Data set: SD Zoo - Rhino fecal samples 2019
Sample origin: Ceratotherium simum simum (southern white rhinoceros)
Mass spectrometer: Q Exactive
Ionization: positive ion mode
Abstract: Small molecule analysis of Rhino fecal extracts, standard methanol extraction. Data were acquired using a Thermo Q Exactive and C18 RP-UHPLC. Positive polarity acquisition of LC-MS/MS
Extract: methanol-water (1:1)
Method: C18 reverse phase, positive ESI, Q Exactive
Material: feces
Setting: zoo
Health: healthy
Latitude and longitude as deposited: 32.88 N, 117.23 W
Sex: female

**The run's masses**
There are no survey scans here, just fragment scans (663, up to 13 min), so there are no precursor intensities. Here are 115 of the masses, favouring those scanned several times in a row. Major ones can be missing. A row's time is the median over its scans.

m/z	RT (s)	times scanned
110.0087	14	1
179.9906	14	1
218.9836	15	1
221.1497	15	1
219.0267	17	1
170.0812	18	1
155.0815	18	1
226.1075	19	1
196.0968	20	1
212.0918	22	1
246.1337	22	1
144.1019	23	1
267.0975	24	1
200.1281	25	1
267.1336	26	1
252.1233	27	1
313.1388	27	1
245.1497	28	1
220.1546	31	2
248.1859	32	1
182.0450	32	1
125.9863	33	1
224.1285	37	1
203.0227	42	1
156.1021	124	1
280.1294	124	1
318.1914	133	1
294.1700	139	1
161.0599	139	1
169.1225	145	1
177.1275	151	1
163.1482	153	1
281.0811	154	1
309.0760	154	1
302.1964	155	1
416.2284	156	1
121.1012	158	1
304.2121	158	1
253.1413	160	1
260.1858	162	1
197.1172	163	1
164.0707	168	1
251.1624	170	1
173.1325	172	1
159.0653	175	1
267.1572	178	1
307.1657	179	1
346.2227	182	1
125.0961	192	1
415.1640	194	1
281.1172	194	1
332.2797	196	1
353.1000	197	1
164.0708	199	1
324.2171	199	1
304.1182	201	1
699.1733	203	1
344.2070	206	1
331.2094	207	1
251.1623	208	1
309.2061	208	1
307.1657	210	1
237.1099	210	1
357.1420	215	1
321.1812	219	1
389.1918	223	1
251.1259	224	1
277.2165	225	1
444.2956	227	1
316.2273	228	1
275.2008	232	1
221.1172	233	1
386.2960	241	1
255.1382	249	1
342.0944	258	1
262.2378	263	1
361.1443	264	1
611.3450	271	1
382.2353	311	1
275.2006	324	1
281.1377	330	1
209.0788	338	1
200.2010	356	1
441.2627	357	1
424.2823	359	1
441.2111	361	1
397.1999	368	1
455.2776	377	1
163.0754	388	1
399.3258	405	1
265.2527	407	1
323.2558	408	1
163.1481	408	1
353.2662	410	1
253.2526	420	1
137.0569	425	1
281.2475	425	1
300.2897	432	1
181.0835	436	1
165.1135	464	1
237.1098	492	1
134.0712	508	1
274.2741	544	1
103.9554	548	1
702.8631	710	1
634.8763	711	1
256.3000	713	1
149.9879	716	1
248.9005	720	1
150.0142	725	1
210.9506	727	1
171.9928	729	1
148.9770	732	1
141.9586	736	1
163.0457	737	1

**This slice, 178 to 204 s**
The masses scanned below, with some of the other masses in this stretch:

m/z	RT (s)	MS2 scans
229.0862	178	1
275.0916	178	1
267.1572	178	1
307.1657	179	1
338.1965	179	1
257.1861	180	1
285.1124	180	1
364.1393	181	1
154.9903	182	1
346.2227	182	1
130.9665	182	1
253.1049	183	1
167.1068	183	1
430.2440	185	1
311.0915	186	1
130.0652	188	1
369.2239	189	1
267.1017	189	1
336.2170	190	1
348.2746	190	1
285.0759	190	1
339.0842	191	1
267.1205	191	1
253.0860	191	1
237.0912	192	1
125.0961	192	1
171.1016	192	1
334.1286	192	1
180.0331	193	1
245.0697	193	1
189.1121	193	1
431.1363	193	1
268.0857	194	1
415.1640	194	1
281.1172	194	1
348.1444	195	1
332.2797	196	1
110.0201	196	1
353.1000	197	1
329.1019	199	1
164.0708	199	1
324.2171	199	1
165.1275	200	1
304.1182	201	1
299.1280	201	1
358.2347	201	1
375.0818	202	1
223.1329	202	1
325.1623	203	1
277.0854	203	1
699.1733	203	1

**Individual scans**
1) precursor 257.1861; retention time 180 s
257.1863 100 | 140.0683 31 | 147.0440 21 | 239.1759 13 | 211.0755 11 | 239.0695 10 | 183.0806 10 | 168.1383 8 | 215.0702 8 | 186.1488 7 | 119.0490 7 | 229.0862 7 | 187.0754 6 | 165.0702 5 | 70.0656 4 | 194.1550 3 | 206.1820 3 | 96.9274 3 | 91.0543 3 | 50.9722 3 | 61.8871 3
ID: Precursor loses H2O to 239.1759. Best ion formula, uncertain: C13H25N2O3+. A better scan would help confirm this.

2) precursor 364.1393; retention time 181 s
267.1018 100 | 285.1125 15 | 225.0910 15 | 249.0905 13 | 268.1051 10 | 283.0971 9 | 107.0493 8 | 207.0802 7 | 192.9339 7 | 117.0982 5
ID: Ion C18H22NO7+, likely [M+NH4]+ of C18H18O7; structure open. A better scan would help confirm this.
Chance of each structure for C18H18O7 [M+NH4]+: Inumakilactone B, C=CC1OC(=O)C=C2C3(C)C4OC4C(O)C4(C)C(=O)OC(C43)C3OC213, p=0.10; Icacenone, O=C1CC2C(CC3OC(=O)C4C3C23COC4(O)C(O)C3)c2occc21, p=0.03; O=C(O)CCCC1=C(CCCC(=O)O)C(=O)c2c(O)cccc2C1=O, p=0.03; not listed, p=0.84

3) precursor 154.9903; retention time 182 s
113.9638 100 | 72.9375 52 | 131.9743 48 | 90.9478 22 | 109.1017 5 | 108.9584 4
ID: Likely inorganic or metal-containing ion.

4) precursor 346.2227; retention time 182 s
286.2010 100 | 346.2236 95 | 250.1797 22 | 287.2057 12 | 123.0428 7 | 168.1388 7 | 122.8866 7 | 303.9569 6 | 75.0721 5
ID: Precursor loses C2H4O2 to 286.2010. Fragment formulas: 286.2010 C15H28NO4+, 250.1797 C15H24NO2+, 168.1388 C10H18NO+. Ion C17H32NO6+, likely [M+H]+ of C17H31NO6; structure open.

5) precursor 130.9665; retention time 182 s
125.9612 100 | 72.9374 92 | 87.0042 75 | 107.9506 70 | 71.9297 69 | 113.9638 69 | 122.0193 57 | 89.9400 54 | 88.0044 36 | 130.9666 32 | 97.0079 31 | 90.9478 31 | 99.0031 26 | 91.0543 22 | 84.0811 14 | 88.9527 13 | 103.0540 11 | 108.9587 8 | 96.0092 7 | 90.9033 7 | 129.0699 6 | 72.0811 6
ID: Reads as iron adduct ion (FeC2H5NO2+).

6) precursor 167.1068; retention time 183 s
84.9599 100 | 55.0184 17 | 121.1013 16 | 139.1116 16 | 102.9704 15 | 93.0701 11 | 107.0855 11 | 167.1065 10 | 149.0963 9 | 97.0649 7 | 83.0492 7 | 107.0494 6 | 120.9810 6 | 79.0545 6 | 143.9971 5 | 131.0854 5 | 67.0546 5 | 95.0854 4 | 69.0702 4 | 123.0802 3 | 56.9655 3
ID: Precursor loses CO to 139.1116, CH2O2 to 121.1013, C2H4O2 to 107.0855. Ion formula C10H15O2+; adduct and structure open. Much of the strong signal is not assigned to this ion.

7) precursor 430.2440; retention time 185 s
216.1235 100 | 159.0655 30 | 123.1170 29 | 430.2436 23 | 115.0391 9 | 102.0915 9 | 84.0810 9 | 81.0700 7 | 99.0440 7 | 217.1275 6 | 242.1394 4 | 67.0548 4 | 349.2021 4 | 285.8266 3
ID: Fragment formulas: 216.1235 C10H18NO4+, 159.0655 C7H11O4+, 123.1170 C9H15+, 115.0391 C5H7O3+, 102.0915 C5H12NO+, 84.0810 C5H10N+. [M+H]+ of C21H35NO8, probably COC(=O)CCC(=O)OCCN1C(C)(C)CC(OC(=O)CCC(=O)OC)CC1(C)C. Likely class: Carboxylic acids and derivatives.
Chance of each structure for C21H35NO8 [M+H]+: COC(=O)CCC(=O)OCCN1C(C)(C)CC(OC(=O)CCC(=O)OC)CC1(C)C, p=0.78; not listed, p=0.22

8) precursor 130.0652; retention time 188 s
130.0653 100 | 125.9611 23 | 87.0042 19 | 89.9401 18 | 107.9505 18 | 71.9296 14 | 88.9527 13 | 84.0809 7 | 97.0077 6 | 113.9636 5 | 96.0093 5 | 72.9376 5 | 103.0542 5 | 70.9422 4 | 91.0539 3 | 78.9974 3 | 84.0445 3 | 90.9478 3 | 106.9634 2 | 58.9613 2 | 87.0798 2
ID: Precursor loses HCN to 103.0542. Best ion formula, uncertain: C9H8N+. Much of the strong signal is not assigned to this ion.

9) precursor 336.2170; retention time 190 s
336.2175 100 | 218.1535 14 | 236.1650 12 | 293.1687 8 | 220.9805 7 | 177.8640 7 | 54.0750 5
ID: Assigned product ions: 236.1650 C14H22NO2+, 218.1535 C14H20NO+. Ion C19H30NO4+, likely [M+H]+ of C19H29NO4; structure open.

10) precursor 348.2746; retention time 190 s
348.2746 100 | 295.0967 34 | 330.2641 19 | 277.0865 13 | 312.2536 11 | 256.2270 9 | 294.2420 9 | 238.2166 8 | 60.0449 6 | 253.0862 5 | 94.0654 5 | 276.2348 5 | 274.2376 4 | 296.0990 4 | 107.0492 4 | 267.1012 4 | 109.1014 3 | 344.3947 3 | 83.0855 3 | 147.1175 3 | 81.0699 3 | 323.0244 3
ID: Precursor loses H2O to 330.2641, 2 H2O to 312.2536, 3 H2O to 294.2420. Ion C18H38NO5+, likely [M+H]+ of C18H37NO5; structure open.

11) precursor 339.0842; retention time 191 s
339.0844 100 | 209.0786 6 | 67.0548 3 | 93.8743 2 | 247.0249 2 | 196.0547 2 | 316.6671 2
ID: Best ion formula, uncertain: C17H16NaO6+.

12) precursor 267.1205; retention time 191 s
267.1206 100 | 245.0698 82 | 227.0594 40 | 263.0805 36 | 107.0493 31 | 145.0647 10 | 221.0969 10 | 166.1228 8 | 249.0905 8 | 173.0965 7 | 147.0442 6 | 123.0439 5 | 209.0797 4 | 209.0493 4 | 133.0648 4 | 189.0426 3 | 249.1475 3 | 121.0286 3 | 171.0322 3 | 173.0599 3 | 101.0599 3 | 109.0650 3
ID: Small ions: 123.0439 C7H7O2+.

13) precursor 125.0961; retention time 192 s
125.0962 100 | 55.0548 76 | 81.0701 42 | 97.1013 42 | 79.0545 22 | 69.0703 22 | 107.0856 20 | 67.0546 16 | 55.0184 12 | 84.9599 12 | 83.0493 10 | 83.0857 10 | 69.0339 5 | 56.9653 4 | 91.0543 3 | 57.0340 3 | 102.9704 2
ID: Precursor loses H2O to 107.0856, CO to 97.1013, C3H6 to 83.0493, C2H6O to 79.0545. Ion C8H13O+, likely [M+H]+ of C8H12O; structure open.

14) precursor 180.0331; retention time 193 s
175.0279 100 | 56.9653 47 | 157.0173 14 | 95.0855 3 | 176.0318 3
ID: Reads as calcium adduct ion (CaC7H10NO2+).

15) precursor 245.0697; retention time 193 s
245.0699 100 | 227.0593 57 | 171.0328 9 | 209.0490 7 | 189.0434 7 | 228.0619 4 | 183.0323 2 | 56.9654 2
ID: Likely metal adduct ion.

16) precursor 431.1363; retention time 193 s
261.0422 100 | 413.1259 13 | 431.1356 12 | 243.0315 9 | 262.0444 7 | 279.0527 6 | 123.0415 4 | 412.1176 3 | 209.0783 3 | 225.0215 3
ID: Precursor loses H2O to 413.1259. Candidate ion formulas, none certain: C18H24N4NaO5S+, score 0.09.

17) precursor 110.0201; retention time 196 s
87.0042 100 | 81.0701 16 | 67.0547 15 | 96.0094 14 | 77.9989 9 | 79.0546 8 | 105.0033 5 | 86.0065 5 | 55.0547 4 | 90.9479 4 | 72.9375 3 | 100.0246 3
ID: Likely inorganic or metal-containing ion. A better scan would help confirm this.

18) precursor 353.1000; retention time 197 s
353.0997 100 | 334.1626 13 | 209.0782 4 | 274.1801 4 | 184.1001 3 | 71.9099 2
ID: Ion formula C18H18NaO6+; adduct and structure open. Another ion of the same compound would help confirm this.

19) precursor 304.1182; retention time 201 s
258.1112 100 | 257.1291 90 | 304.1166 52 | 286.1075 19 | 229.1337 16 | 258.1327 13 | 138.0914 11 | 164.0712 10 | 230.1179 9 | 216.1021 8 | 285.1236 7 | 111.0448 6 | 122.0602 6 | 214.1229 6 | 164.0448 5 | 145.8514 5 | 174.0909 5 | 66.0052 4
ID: Precursor loses H2O to 286.1075. Small ions: 138.0914 C8H12NO+, 122.0602 C7H8NO+.

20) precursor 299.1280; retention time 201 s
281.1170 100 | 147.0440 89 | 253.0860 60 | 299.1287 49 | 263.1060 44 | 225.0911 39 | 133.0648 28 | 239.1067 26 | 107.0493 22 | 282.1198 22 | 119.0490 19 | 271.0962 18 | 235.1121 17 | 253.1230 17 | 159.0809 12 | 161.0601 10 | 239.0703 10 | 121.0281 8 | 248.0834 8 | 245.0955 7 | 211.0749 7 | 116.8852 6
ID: Precursor loses H2O to 281.1170, 2 H2O to 263.1060, C2H6O to 253.0860, C2H4O2 to 239.1067. [M+H]+ of C18H18O4, probably Enterolactone, O=C1OCC(Cc2cccc(O)c2)C1Cc1cccc(O)c1.
Chance of each structure for C18H18O4 [M+H]+: Enterolactone, O=C1OCC(Cc2cccc(O)c2)C1Cc1cccc(O)c1, p=0.73; not listed, p=0.27

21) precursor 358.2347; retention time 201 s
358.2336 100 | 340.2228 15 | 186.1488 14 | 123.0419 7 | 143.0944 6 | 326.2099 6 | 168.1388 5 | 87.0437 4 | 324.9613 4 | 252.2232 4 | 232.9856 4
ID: Best ion formula, uncertain: C17H32N3O5+. A better scan would help confirm this.

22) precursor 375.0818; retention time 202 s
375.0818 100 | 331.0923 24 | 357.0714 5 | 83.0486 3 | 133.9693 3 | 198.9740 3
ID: Precursor loses H2O to 357.0714, CO2 to 331.0923. Candidate ion formulas, none certain: C18H16FN2O4S+, score 0.62. If right, neutral C18H15FN2O4S, [M+H]+. Assuming C18H16FN2O4S+: assigned product ions: 357.0714 C18H14FN2O3S+, 331.0923 C17H16FN2O2S+, 83.0486 C5H7O+.

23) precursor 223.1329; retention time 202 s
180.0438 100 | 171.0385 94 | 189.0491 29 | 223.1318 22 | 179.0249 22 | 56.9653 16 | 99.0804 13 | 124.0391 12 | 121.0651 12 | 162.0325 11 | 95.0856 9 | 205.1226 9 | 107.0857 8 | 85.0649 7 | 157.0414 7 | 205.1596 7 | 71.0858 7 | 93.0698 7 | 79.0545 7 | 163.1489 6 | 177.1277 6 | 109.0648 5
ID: Ion formula C13H19O3+; adduct and structure open. A better scan would help confirm this. Much of the strong signal is not assigned to this ion.

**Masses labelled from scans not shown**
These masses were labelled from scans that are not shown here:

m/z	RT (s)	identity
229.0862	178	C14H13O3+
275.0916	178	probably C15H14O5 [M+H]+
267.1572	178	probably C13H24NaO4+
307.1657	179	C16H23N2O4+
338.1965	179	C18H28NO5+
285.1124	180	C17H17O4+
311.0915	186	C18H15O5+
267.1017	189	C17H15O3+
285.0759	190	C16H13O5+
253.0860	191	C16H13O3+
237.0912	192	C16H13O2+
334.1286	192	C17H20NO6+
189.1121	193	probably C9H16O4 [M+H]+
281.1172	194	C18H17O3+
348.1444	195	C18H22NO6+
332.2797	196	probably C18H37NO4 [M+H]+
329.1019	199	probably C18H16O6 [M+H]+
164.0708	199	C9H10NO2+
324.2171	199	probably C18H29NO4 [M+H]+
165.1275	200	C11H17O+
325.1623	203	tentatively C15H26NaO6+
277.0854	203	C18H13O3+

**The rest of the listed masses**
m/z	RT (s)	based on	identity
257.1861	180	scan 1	tentatively C13H25N2O3+
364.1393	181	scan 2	probably C18H18O7 [M+NH4]+
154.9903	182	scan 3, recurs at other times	probably an inorganic or metal-containing ion (perhaps background, or a peak's tail)
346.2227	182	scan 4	probably C17H31NO6 [M+H]+
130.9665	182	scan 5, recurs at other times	probably an iron adduct ion (perhaps background, or a peak's tail)
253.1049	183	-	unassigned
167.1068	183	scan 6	probably C10H15O2+ (the spectrum may be mixed)
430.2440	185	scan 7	likely COC(=O)CCC(=O)OCCN1C(C)(C)CC(OC(=O)CCC(=O)OC)CC1(C)C, C21H35NO8 [M+H]+, usually a lab contaminant
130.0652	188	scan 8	tentatively C9H8N+ (the spectrum may be mixed)
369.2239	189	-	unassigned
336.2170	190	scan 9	probably C19H29NO4 [M+H]+
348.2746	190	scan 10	probably C18H37NO5 [M+H]+
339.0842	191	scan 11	tentatively C17H16NaO6+
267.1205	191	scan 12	unassigned
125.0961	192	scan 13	probably C8H12O [M+H]+
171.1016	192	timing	probably [M+H-H2O]+ of the molecule that gives 189.1121 (C9H16O4)
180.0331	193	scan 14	probably a calcium adduct ion
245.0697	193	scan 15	probably a metal adduct ion
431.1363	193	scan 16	unassigned
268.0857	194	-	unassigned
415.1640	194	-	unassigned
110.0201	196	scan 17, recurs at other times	probably an inorganic or metal-containing ion (perhaps background, or a peak's tail)
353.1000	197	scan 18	probably C18H18NaO6+
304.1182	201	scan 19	unassigned
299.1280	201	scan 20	likely Enterolactone, C18H18O4 [M+H]+
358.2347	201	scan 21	tentatively C17H32N3O5+
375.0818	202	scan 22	unassigned
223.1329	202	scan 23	probably C13H19O3+ (the spectrum may be mixed)
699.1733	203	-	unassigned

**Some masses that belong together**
- At 193 s, 2 masses probably come from one molecule, C9H16O4: 189.1121 [M+H]+ and 171.1016 [M+H-H2O]+.